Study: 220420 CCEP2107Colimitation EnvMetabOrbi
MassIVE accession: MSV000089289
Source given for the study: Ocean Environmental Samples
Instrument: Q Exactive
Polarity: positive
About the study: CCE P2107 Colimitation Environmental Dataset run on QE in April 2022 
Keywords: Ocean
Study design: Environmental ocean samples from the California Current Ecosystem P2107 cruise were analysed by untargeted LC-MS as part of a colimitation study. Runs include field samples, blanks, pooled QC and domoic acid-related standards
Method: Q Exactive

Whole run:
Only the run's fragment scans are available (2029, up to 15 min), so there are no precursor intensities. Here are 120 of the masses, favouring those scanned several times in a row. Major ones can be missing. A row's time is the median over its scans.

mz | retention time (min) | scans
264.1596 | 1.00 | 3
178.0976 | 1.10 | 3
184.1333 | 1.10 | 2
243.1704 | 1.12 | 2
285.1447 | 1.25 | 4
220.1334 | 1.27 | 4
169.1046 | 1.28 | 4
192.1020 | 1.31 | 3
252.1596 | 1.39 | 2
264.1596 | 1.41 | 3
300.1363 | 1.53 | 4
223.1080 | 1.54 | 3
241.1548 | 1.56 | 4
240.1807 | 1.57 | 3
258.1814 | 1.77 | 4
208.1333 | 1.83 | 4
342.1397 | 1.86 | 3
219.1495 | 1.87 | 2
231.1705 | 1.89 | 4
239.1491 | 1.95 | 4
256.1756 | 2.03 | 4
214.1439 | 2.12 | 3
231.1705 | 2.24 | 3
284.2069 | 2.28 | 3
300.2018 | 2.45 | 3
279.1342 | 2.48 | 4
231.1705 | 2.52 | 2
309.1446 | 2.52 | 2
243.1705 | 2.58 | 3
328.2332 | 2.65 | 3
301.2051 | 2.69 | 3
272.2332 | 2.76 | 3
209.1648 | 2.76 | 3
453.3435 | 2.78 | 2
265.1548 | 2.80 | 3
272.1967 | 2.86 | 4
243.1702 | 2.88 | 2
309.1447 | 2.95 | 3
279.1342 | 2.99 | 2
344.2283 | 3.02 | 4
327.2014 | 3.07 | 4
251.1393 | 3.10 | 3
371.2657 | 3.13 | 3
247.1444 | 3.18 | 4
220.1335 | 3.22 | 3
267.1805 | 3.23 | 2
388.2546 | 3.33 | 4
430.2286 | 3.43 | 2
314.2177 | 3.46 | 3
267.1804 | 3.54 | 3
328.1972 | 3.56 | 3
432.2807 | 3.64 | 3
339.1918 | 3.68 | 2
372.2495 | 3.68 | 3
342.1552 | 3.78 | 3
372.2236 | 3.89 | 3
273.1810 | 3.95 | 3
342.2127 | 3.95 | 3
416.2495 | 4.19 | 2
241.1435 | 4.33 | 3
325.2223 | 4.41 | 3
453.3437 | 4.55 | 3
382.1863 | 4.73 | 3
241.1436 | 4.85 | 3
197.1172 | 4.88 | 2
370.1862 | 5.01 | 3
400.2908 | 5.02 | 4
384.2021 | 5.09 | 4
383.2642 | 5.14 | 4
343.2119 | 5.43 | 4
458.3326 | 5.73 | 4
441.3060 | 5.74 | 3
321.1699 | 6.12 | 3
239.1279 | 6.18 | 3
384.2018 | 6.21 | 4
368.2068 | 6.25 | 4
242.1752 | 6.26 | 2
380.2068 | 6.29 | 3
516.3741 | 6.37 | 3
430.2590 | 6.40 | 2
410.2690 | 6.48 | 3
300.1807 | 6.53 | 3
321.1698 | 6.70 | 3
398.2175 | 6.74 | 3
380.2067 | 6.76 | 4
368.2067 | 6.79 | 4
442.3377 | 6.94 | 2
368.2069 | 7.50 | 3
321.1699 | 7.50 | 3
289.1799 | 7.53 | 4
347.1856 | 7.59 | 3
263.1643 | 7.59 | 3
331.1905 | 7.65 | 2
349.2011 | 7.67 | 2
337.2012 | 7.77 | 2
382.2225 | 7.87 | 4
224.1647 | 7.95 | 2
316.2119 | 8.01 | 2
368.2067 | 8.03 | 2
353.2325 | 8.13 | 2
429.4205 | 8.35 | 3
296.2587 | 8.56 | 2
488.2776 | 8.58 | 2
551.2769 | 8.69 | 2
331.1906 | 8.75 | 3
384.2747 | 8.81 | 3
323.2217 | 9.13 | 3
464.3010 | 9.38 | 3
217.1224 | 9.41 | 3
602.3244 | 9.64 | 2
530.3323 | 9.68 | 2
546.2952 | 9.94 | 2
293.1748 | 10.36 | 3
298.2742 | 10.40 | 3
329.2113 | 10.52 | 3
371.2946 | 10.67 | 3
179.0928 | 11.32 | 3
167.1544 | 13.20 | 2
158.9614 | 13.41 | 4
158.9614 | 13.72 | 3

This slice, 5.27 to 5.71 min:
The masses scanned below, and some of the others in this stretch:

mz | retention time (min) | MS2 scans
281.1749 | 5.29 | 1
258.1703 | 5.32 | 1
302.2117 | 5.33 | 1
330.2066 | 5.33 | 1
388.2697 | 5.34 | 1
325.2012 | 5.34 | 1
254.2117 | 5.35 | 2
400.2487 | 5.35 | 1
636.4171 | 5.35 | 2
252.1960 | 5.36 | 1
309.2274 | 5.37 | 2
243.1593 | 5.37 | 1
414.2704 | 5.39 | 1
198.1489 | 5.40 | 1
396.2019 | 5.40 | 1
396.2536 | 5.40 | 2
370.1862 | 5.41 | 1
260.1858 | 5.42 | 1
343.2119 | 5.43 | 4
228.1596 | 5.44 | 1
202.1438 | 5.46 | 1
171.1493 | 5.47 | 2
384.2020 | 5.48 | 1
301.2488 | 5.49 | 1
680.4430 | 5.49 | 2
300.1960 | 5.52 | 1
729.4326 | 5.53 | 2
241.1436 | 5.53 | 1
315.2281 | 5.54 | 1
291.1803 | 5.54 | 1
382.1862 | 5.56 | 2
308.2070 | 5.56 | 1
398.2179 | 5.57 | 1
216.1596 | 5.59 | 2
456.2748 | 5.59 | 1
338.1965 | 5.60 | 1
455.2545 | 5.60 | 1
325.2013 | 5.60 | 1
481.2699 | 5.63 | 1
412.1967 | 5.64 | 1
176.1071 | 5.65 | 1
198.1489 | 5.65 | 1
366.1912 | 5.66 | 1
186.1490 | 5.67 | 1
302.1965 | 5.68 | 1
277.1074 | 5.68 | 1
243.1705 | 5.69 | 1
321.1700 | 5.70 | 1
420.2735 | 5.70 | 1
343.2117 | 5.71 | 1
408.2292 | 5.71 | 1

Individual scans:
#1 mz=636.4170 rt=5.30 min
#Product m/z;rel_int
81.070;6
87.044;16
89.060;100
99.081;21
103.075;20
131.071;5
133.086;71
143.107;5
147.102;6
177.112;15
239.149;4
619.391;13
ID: C28H62NO14+; most likely C28H58O14 as [M+NH4]+. No structure assigned. (p = 0.98).
Peaks: m/z 81.070 C6H9+; m/z 87.044 C4H7O2+; m/z 89.060 C4H9O2+; m/z 99.081 C6H11O+; m/z 103.075 C5H11O2+; m/z 131.071 C6H11O3+; m/z 143.107 C8H15O2+; m/z 147.102 C7H15O3+; m/z 177.112 C8H17O4+; m/z 239.149 C10H23O6+; m/z 619.391 C28H59O14+ (NH3 lost)

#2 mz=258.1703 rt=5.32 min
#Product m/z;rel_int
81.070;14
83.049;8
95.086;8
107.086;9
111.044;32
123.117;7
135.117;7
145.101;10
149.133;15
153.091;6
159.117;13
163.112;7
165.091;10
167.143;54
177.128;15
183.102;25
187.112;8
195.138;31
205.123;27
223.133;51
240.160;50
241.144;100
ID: The ion is C13H24NO4+. (p = 1.00).
Peaks: m/z 81.070 C6H9+; m/z 83.049 C5H7O+; m/z 95.086 C7H11+; m/z 107.086 C8H11+; m/z 111.044 C6H7O2+; m/z 123.117 C9H15+; m/z 135.117 C10H15+; m/z 149.133 C11H17+; m/z 153.091 C9H13O2+; m/z 159.117 C12H15+; m/z 163.112 C11H15O+; m/z 165.091 C10H13O2+; m/z 167.143 C11H19O+ (C2H5NO3 lost); m/z 177.128 C12H17O+; m/z 183.102 C10H15O3+ (C3H9NO lost); m/z 187.112 C13H15O+; m/z 195.138 C12H19O2+ (CH5NO2 lost); m/z 205.123 C13H17O2+ (2 H2O + NH3 lost); m/z 223.133 C13H19O3+ (H2O + NH3 lost); m/z 240.160 C13H22NO3+ (H2O lost); m/z 241.144 C13H21O4+ (NH3 lost)

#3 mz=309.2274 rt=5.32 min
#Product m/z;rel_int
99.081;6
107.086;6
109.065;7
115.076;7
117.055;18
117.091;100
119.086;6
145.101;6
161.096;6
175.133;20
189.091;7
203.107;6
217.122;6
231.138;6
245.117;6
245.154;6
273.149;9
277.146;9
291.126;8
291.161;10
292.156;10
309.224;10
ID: C15H33O6+; most likely C15H32O6 as [M+H]+. No structure assigned. (p = 0.77).
Peaks: m/z 99.081 C6H11O+; m/z 107.086 C8H11+; m/z 109.065 C7H9O+; m/z 115.076 C6H11O2+; m/z 117.055 C5H9O3+; m/z 117.091 C6H13O2+; m/z 119.086 C9H11+; m/z 161.096 C11H13O+; m/z 175.133 C9H19O3+; m/z 309.224 precursor
Possible structures for C15H32O6 [M+H]+ (probability): 21% PPG (5), CC(O)COC(C)COC(C)COC(C)COC(C)CO; 4% CC(O)COC(C)COCC(C)OCC(C)OCC(C)O; 75% other

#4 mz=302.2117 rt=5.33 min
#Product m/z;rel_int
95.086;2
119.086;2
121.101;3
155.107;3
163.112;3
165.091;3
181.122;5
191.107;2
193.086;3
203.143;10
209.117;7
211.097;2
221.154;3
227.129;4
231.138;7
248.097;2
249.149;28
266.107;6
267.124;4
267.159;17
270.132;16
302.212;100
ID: Low-mass fragments fit 165.091 C10H13O2+, 163.112 C11H15O+, 155.107 C9H15O2+, 119.086 C9H11+, 95.086 C7H11+. Formula: undetermined. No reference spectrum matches.

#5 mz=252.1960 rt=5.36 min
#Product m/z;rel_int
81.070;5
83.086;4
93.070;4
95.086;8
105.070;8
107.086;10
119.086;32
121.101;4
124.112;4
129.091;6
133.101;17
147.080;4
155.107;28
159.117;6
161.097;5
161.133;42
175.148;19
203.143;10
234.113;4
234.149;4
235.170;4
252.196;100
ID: The ion is C15H26NO2+. (p = 1.00).
Peaks: m/z 81.070 C6H9+; m/z 83.086 C6H11+; m/z 93.070 C7H9+; m/z 95.086 C7H11+; m/z 105.070 C8H9+; m/z 107.086 C8H11+; m/z 119.086 C9H11+; m/z 124.112 C8H14N+; m/z 129.091 C7H13O2+; m/z 155.107 C9H15O2+ (C6H11N lost); m/z 159.117 C12H15+; m/z 161.133 C12H17+ (C3H9NO2 lost); m/z 175.148 C13H19+ (C2H7NO2 lost); m/z 203.143 C14H19O+; m/z 235.170 C15H23O2+ (NH3 lost); m/z 252.196 precursor

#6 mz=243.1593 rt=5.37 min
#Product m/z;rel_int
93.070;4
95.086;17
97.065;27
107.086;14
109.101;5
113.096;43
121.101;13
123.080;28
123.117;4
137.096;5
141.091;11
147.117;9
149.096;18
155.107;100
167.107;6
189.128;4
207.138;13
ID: C13H23O4+; most likely C13H22O4 as [M+H]+. No structure assigned. (p = 0.94).
Peaks: m/z 93.070 C7H9+; m/z 95.086 C7H11+; m/z 97.065 C6H9O+; m/z 107.086 C8H11+; m/z 109.101 C8H13+; m/z 113.096 C7H13O+; m/z 123.080 C8H11O+; m/z 123.117 C9H15+; m/z 137.096 C9H13O+; m/z 141.091 C8H13O2+; m/z 147.117 C11H15+; m/z 149.096 C10H13O+; m/z 155.107 C9H15O2+ (C4H8O2 lost); m/z 167.107 C10H15O2+ (C3H8O2 lost); m/z 189.128 C13H17O+ (3 H2O lost); m/z 207.138 C13H19O2+ (2 H2O lost)

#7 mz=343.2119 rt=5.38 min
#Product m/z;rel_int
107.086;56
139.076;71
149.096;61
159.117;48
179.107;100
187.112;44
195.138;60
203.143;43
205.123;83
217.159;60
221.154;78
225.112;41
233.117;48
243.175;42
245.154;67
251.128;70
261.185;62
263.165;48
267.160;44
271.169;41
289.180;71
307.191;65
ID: C18H31O6+; most likely C18H30O6 as [M+H]+. No structure assigned. (p = 0.91).
Peaks: m/z 107.086 C8H11+; m/z 139.076 C8H11O2+; m/z 149.096 C10H13O+; m/z 159.117 C12H15+; m/z 179.107 C11H15O2+; m/z 187.112 C13H15O+; m/z 195.138 C12H19O2+; m/z 217.159 C15H21O+; m/z 221.154 C14H21O2+; m/z 225.112 C12H17O4+; m/z 243.175 C17H23O+; m/z 245.154 C16H21O2+; m/z 261.185 C17H25O2+; m/z 263.165 C16H23O3+; m/z 267.160 C15H23O4+ (C3H8O2 lost); m/z 271.169 C18H23O2+; m/z 289.180 C18H25O3+ (3 H2O lost); m/z 307.191 C18H27O4+ (2 H2O lost)

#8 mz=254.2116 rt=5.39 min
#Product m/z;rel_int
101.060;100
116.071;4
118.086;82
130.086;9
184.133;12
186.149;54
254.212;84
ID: The ion is C15H28NO2+. (p = 1.00).
Peaks: m/z 101.060 C5H9O2+; m/z 116.071 C5H10NO2+; m/z 118.086 C5H12NO2+; m/z 130.086 C6H12NO2+; m/z 184.133 C10H18NO2+ (C5H10 lost); m/z 186.149 C10H20NO2+ (C5H8 lost); m/z 254.212 precursor

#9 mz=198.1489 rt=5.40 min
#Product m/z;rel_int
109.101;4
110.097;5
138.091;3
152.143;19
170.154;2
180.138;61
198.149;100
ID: The ion is C11H20NO2+. (p = 1.00).
Peaks: m/z 109.101 C8H13+ (C3H7NO2 lost); m/z 110.097 C7H12N+ (C4H8O2 lost); m/z 138.091 C8H12NO+ (C3H8O lost); m/z 152.143 C10H18N+ (CH2O2 lost); m/z 170.154 C10H20NO+ (CO lost); m/z 180.138 C11H18NO+ (H2O lost); m/z 198.149 precursor

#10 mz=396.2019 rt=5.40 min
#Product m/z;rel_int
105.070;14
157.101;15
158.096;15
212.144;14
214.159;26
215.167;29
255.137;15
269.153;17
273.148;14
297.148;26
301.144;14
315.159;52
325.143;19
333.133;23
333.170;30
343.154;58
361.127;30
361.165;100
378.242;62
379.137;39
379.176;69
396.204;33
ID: The ion is C20H30NO7+. (p = 1.00).
Peaks: m/z 105.070 C8H9+; m/z 157.101 C12H13+; m/z 158.096 C11H12N+; m/z 212.144 C15H18N+; m/z 214.159 C15H20N+; m/z 215.167 C15H21N+•; m/z 255.137 C17H19O2+; m/z 269.153 C18H21O2+; m/z 273.148 C17H21O3+; m/z 297.148 C19H21O3+; m/z 301.144 C18H21O4+; m/z 315.159 C19H23O4+; m/z 325.143 C20H21O4+; m/z 333.133 C18H21O6+; m/z 333.170 C19H25O5+ (CH5NO2 lost); m/z 343.154 C20H23O5+ (2 H2O + NH3 lost); m/z 361.165 C20H25O6+ (H2O + NH3 lost); m/z 379.176 C20H27O7+ (NH3 lost); m/z 396.204 precursor

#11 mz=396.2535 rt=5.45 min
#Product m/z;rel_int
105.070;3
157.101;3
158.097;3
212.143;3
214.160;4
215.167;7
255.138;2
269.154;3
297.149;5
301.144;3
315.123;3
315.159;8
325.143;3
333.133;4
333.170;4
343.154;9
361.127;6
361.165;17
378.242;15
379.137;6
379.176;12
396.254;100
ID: The ion is C25H34NO3+. This scan alone may not settle the call.

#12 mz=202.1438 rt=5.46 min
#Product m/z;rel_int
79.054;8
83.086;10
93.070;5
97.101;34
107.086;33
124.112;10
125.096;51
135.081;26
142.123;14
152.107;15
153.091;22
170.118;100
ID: The ion is C10H20NO3+. (p = 1.00).
Peaks: m/z 79.054 C6H7+; m/z 83.086 C6H11+; m/z 93.070 C7H9+; m/z 97.101 C7H13+; m/z 107.086 C8H11+; m/z 124.112 C8H14N+ (C2H6O3 lost); m/z 125.096 C8H13O+ (C2H7NO2 lost); m/z 135.081 C9H11O+; m/z 142.123 C8H16NO+ (C2H4O2 lost); m/z 152.107 C9H14NO+; m/z 153.091 C9H13O2+; m/z 170.118 C9H16NO2+ (CH4O lost)

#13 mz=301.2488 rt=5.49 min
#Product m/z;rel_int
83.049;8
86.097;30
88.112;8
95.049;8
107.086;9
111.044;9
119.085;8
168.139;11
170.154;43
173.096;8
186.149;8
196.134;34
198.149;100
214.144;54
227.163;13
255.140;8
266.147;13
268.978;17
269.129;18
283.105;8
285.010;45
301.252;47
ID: C16H33N2O3+; most likely C16H32N2O3 as [M+H]+. No structure assigned. (p = 0.89). Likely class: Fatty Acyls.
Peaks: m/z 83.049 C5H7O+; m/z 86.097 C5H12N+; m/z 88.112 C5H14N+; m/z 95.049 C6H7O+; m/z 107.086 C8H11+; m/z 111.044 C6H7O2+; m/z 119.085 C9H11+; m/z 168.139 C10H18NO+; m/z 170.154 C10H20NO+; m/z 186.149 C10H20NO2+; m/z 198.149 C11H20NO2+; m/z 214.144 C11H20NO3+ (C5H13N lost); m/z 227.163 C13H23O3+ (C3H10N2 lost); m/z 301.252 precursor
Possible structures for C16H32N2O3 [M+H]+ (probability): 18% CCCCCNC(=O)CCCCC(=O)NCCCCCO (in silico); 82% other

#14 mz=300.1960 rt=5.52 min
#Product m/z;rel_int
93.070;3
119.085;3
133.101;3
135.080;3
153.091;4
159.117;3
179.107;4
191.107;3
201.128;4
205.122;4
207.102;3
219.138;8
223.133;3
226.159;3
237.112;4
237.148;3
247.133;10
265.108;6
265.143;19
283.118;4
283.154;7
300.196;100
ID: Ion formula probably C19H26NO2+. (p = 0.54).
Peaks: m/z 93.070 C7H9+; m/z 119.085 C9H11+; m/z 135.080 C9H11O+; m/z 153.091 C9H13O2+; m/z 159.117 C12H15+; m/z 179.107 C11H15O2+; m/z 191.107 C12H15O2+; m/z 201.128 C14H17O+ (C5H9NO lost); m/z 205.122 C13H17O2+ (C6H9N lost); m/z 219.138 C14H19O2+ (C5H7N lost); m/z 226.159 C16H20N+ (C3H6O2 lost); m/z 300.196 precursor

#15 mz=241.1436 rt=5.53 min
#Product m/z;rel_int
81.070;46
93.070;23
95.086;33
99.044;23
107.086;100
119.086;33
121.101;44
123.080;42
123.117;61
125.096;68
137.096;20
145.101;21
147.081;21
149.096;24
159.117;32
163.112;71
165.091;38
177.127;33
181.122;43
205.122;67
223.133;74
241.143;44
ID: The ion is best explained as C13H21O4+.
Peaks: m/z 81.070 C6H9+; m/z 93.070 C7H9+; m/z 95.086 C7H11+; m/z 99.044 C5H7O2+; m/z 107.086 C8H11+; m/z 119.086 C9H11+; m/z 123.080 C8H11O+; m/z 123.117 C9H15+; m/z 125.096 C8H13O+; m/z 137.096 C9H13O+; m/z 147.081 C10H11O+; m/z 149.096 C10H13O+ (C3H8O3 lost); m/z 159.117 C12H15+; m/z 163.112 C11H15O+ (C2H6O3 lost); m/z 165.091 C10H13O2+ (C3H8O2 lost); m/z 177.127 C12H17O+ (CH2O2 + H2O lost); m/z 181.122 C11H17O2+ (C2H4O2 lost); m/z 205.122 C13H17O2+ (2 H2O lost); m/z 223.133 C13H19O3+ (H2O lost); m/z 241.143 precursor

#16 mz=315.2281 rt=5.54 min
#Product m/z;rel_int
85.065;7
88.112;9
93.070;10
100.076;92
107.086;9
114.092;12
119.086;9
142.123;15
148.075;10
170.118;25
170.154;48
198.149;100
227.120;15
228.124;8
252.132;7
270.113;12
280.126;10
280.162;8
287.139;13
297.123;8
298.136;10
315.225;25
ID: Ion formula probably C16H31N2O4+. (p = 0.57).
Peaks: m/z 85.065 C5H9O+; m/z 88.112 C5H14N+; m/z 93.070 C7H9+; m/z 100.076 C5H10NO+; m/z 107.086 C8H11+; m/z 114.092 C6H12NO+; m/z 119.086 C9H11+; m/z 142.123 C8H16NO+; m/z 148.075 C9H10NO+; m/z 170.118 C9H16NO2+; m/z 170.154 C10H20NO+; m/z 198.149 C11H20NO2+; m/z 228.124 C11H18NO4+ (C5H13N lost); m/z 315.225 precursor

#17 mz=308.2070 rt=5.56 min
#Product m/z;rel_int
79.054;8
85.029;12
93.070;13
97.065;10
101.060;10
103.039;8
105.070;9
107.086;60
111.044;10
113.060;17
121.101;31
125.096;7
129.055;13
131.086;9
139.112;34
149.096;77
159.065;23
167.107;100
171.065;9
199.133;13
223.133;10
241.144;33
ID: C14H30NO6+; most likely C14H26O6 as [M+NH4]+. No structure assigned. (p = 0.97).
Peaks: m/z 79.054 C6H7+; m/z 85.029 C4H5O2+; m/z 93.070 C7H9+; m/z 97.065 C6H9O+; m/z 101.060 C5H9O2+; m/z 103.039 C4H7O3+; m/z 105.070 C8H9+; m/z 107.086 C8H11+; m/z 111.044 C6H7O2+; m/z 113.060 C6H9O2+; m/z 125.096 C8H13O+; m/z 129.055 C6H9O3+; m/z 131.086 C10H11+; m/z 139.112 C9H15O+; m/z 149.096 C10H13O+; m/z 159.065 C7H11O4+; m/z 167.107 C10H15O2+; m/z 199.133 C11H19O3+; m/z 223.133 C13H19O3+; m/z 241.144 C13H21O4+

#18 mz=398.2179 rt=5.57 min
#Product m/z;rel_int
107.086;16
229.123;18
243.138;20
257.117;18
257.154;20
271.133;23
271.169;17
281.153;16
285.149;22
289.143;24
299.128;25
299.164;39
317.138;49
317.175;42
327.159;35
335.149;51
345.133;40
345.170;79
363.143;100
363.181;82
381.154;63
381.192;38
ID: C20H32NO7+; most likely C20H28O7 as [M+NH4]+. No structure assigned. (p = 0.95).
Peaks: m/z 107.086 C8H11+; m/z 257.154 C17H21O2+; m/z 271.133 C17H19O3+; m/z 271.169 C18H23O2+; m/z 281.153 C19H21O2+; m/z 285.149 C18H21O3+; m/z 289.143 C17H21O4+; m/z 299.128 C18H19O4+; m/z 299.164 C19H23O3+; m/z 317.138 C18H21O5+; m/z 317.175 C19H25O4+; m/z 327.159 C20H23O4+; m/z 335.149 C18H23O6+; m/z 345.170 C20H25O5+ (2 H2O + NH3 lost); m/z 363.181 C20H27O6+ (H2O + NH3 lost)

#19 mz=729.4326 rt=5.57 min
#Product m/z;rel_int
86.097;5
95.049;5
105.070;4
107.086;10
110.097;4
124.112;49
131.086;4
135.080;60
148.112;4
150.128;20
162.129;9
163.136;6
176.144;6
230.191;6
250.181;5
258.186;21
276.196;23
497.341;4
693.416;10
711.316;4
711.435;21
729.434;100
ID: Ion formula probably C40H61N2O10+. (p = 0.56).
Peaks: m/z 86.097 C5H12N+; m/z 95.049 C6H7O+; m/z 105.070 C8H9+; m/z 107.086 C8H11+; m/z 110.097 C7H12N+; m/z 124.112 C8H14N+; m/z 131.086 C10H11+; m/z 135.080 C9H11O+; m/z 148.112 C10H14N+; m/z 150.128 C10H16N+; m/z 162.129 C11H16N+; m/z 176.144 C12H18N+; m/z 230.191 C16H24N+; m/z 258.186 C17H24NO+; m/z 276.196 C17H26NO2+; m/z 729.434 precursor

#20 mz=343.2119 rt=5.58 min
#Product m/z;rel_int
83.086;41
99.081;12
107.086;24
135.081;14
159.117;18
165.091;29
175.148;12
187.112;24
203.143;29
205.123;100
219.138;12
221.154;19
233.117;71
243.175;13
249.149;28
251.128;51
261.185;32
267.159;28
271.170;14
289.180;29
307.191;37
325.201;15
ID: Ion formula probably C18H31O6+. (p = 0.81).
Peaks: m/z 83.086 C6H11+; m/z 99.081 C6H11O+; m/z 107.086 C8H11+; m/z 135.081 C9H11O+; m/z 159.117 C12H15+; m/z 165.091 C10H13O2+; m/z 175.148 C13H19+; m/z 187.112 C13H15O+; m/z 221.154 C14H21O2+; m/z 243.175 C17H23O+; m/z 249.149 C15H21O3+; m/z 261.185 C17H25O2+; m/z 267.159 C15H23O4+ (C3H8O2 lost); m/z 271.170 C18H23O2+; m/z 289.180 C18H25O3+ (3 H2O lost); m/z 307.191 C18H27O4+ (2 H2O lost); m/z 325.201 C18H29O5+ (H2O lost)

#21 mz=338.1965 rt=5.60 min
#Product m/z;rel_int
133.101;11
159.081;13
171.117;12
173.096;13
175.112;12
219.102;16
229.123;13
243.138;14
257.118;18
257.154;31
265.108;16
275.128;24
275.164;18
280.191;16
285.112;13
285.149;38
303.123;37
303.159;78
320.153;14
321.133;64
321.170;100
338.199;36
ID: C18H28NO5+; most likely C18H24O5 as [M+NH4]+. No structure assigned. (p = 0.94).
Peaks: m/z 159.081 C11H11O+; m/z 171.117 C13H15+; m/z 173.096 C12H13O+; m/z 175.112 C12H15O+; m/z 219.102 C13H15O3+; m/z 229.123 C15H17O2+; m/z 243.138 C16H19O2+; m/z 257.118 C16H17O3+; m/z 257.154 C17H21O2+; m/z 265.108 C14H17O5+ (C4H11N lost); m/z 275.128 C16H19O4+; m/z 275.164 C17H23O3+ (CH5NO2 lost); m/z 280.191 C16H26NO3+ (C2H2O2 lost); m/z 285.149 C18H21O3+ (2 H2O + NH3 lost); m/z 303.159 C18H23O4+ (H2O + NH3 lost); m/z 321.170 C18H25O5+ (NH3 lost); m/z 338.199 precursor

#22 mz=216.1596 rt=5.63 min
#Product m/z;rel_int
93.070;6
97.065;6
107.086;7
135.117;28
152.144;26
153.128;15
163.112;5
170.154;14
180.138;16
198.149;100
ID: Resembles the [M+H]+ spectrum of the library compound (CCCC(C)CC(CN)CC(=O)O, m/z 188.1645); the precursor differs by +CO. (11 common, 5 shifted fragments) Likely C11H21NO3, observed as [M+H]+. The link is tentative.
Peaks: m/z 93.070 C7H9+; m/z 97.065 C6H9O+; m/z 107.086 C8H11+; m/z 135.117 C10H15+; m/z 152.144 C10H18N+ (CH2O2 + H2O lost); m/z 153.128 C10H17O+ (CH5NO2 lost); m/z 163.112 C11H15O+ (2 H2O + NH3 lost); m/z 170.154 C10H20NO+ (CH2O2 lost); m/z 180.138 C11H18NO+ (2 H2O lost); m/z 198.149 C11H20NO2+ (H2O lost)

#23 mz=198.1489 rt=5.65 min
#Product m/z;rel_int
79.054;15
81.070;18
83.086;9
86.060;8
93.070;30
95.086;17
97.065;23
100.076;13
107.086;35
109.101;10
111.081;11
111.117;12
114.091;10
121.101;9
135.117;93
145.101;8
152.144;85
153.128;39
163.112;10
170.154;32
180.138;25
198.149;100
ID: Appears at about the same time as scan 22, and together they fit one molecule, C11H21NO3, as [M+H]+ there and [M+H-H2O]+ here. That would make the ion C11H20NO2+.
Peaks: m/z 79.054 C6H7+; m/z 81.070 C6H9+; m/z 83.086 C6H11+; m/z 86.060 C4H8NO+; m/z 93.070 C7H9+; m/z 95.086 C7H11+; m/z 97.065 C6H9O+; m/z 100.076 C5H10NO+ (C6H10O lost); m/z 107.086 C8H11+ (C3H9NO2 lost); m/z 109.101 C8H13+ (C3H7NO2 lost); m/z 111.081 C7H11O+ (C4H9NO lost); m/z 111.117 C8H15+ (C3H5NO2 lost); m/z 114.091 C6H12NO+ (C5H8O lost); m/z 135.117 C10H15+ (CH5NO2 lost); m/z 152.144 C10H18N+ (CH2O2 lost); m/z 153.128 C10H17O+ (CH3NO lost); m/z 163.112 C11H15O+ (H2O + NH3 lost); m/z 170.154 C10H20NO+ (CO lost); m/z 180.138 C11H18NO+ (H2O lost); m/z 198.149 precursor

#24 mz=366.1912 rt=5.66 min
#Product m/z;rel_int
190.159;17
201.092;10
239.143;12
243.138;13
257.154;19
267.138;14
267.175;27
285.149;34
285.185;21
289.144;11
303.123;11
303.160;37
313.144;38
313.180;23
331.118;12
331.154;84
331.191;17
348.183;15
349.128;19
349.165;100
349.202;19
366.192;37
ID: The ion is C19H28NO6+. (p = 1.00).
Peaks: m/z 190.159 C13H20N+; m/z 201.092 C13H13O2+; m/z 239.143 C17H19O+; m/z 243.138 C16H19O2+; m/z 257.154 C17H21O2+; m/z 267.138 C18H19O2+; m/z 285.149 C18H21O3+; m/z 289.144 C17H21O4+ (C2H7NO2 lost); m/z 303.123 C17H19O5+; m/z 303.160 C18H23O4+ (CH5NO2 lost); m/z 313.144 C19H21O4+ (2 H2O + NH3 lost); m/z 331.154 C19H23O5+ (H2O + NH3 lost); m/z 349.165 C19H25O6+ (NH3 lost); m/z 366.192 precursor

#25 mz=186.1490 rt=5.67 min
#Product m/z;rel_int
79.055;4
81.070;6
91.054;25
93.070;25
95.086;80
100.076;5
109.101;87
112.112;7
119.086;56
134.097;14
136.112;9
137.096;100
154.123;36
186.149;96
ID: The ion is C10H20NO2+. (p = 1.00).
Peaks: m/z 79.055 C6H7+; m/z 81.070 C6H9+; m/z 91.054 C7H7+; m/z 93.070 C7H9+; m/z 95.086 C7H11+ (C3H9NO2 lost); m/z 100.076 C5H10NO+ (C5H10O lost); m/z 109.101 C8H13+ (C2H7NO2 lost); m/z 112.112 C7H14N+ (C3H6O2 lost); m/z 119.086 C9H11+; m/z 134.097 C9H12N+; m/z 136.112 C9H14N+; m/z 137.096 C9H13O+; m/z 154.123 C9H16NO+ (CH4O lost); m/z 186.149 precursor

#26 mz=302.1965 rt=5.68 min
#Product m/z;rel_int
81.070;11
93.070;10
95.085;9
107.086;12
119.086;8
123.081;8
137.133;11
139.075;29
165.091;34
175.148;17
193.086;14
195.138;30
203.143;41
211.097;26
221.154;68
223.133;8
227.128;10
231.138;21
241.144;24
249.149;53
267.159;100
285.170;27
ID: C15H28NO5+; most likely C15H24O5 as [M+NH4]+. No structure assigned. (p = 0.99).
Peaks: m/z 81.070 C6H9+; m/z 93.070 C7H9+; m/z 95.085 C7H11+; m/z 107.086 C8H11+; m/z 119.086 C9H11+; m/z 123.081 C8H11O+; m/z 137.133 C10H17+; m/z 139.075 C8H11O2+; m/z 165.091 C10H13O2+; m/z 175.148 C13H19+; m/z 195.138 C12H19O2+; m/z 203.143 C14H19O+; m/z 221.154 C14H21O2+; m/z 223.133 C13H19O3+; m/z 227.128 C12H19O4+ (C3H9NO lost); m/z 231.138 C15H19O2+; m/z 241.144 C13H21O4+ (C2H7NO lost); m/z 249.149 C15H21O3+ (2 H2O + NH3 lost); m/z 267.159 C15H23O4+ (H2O + NH3 lost); m/z 285.170 C15H25O5+ (NH3 lost)

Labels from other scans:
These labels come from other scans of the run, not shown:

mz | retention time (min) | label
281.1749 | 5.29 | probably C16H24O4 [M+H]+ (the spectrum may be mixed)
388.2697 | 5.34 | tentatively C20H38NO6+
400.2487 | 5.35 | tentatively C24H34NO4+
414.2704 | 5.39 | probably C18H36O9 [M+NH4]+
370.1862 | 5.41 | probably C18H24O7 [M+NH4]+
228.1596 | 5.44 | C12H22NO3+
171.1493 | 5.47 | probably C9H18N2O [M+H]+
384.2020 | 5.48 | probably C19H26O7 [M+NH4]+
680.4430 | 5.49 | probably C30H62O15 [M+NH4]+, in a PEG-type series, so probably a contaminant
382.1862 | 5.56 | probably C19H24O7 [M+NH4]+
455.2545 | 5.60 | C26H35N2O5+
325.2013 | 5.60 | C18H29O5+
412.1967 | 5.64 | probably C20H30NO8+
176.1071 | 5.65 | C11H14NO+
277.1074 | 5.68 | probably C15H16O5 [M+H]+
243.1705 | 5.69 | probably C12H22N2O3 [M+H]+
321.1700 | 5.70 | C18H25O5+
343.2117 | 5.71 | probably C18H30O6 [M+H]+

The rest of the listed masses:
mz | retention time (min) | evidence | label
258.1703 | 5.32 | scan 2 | C13H24NO4+
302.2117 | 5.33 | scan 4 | unknown
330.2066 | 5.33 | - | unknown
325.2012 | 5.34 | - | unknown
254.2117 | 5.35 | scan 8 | C15H28NO2+
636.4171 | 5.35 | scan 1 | probably C28H58O14 [M+NH4]+, in a PEG-type series, so probably a contaminant
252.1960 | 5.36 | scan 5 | C15H26NO2+
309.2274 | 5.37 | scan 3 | probably C15H32O6 [M+H]+
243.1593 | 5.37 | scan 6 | probably C13H22O4 [M+H]+
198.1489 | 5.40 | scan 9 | C11H20NO2+
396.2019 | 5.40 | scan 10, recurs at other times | C20H30NO7+ (perhaps background, or a peak's tail)
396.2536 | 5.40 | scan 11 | probably C25H34NO3+
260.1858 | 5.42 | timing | probably [M+NH4]+ of the molecule that gives 243.1593 (C13H22O4)
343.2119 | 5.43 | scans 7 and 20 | probably C18H30O6 [M+H]+
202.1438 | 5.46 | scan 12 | C10H20NO3+
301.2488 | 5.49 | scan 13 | probably C16H32N2O3 [M+H]+
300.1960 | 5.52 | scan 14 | tentatively C19H26NO2+
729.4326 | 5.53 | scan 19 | tentatively C40H61N2O10+
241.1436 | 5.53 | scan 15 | C13H21O4+
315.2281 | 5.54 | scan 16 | tentatively C16H31N2O4+
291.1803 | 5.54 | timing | probably [M+H]+ of the molecule that gives 308.2070 (C14H26O6)
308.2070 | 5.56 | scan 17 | probably C14H26O6 [M+NH4]+
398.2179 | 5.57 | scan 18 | probably C20H28O7 [M+NH4]+
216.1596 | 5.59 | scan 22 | probably C11H21NO3 [M+H]+
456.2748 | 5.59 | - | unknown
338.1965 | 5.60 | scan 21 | probably C18H24O5 [M+NH4]+
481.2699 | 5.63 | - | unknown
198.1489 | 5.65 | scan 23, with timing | probably [M+H-H2O]+ of the molecule that gives 216.1596 (C11H21NO3)
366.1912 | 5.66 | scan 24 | C19H28NO6+
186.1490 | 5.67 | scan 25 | C10H20NO2+
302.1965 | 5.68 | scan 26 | probably C15H24O5 [M+NH4]+
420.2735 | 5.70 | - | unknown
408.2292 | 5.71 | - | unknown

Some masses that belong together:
- At 5.37 min, 2 masses probably come from one molecule, C13H22O4: 243.1593 [M+H]+ and 260.1858 [M+NH4]+.
- At 5.56 min, 2 masses probably come from one molecule, C14H26O6: 308.2070 [M+NH4]+ and 291.1803 [M+H]+.
- At 5.59 min, 2 masses probably come from one molecule, C11H21NO3: 216.1596 [M+H]+ and 198.1489 [M+H-H2O]+.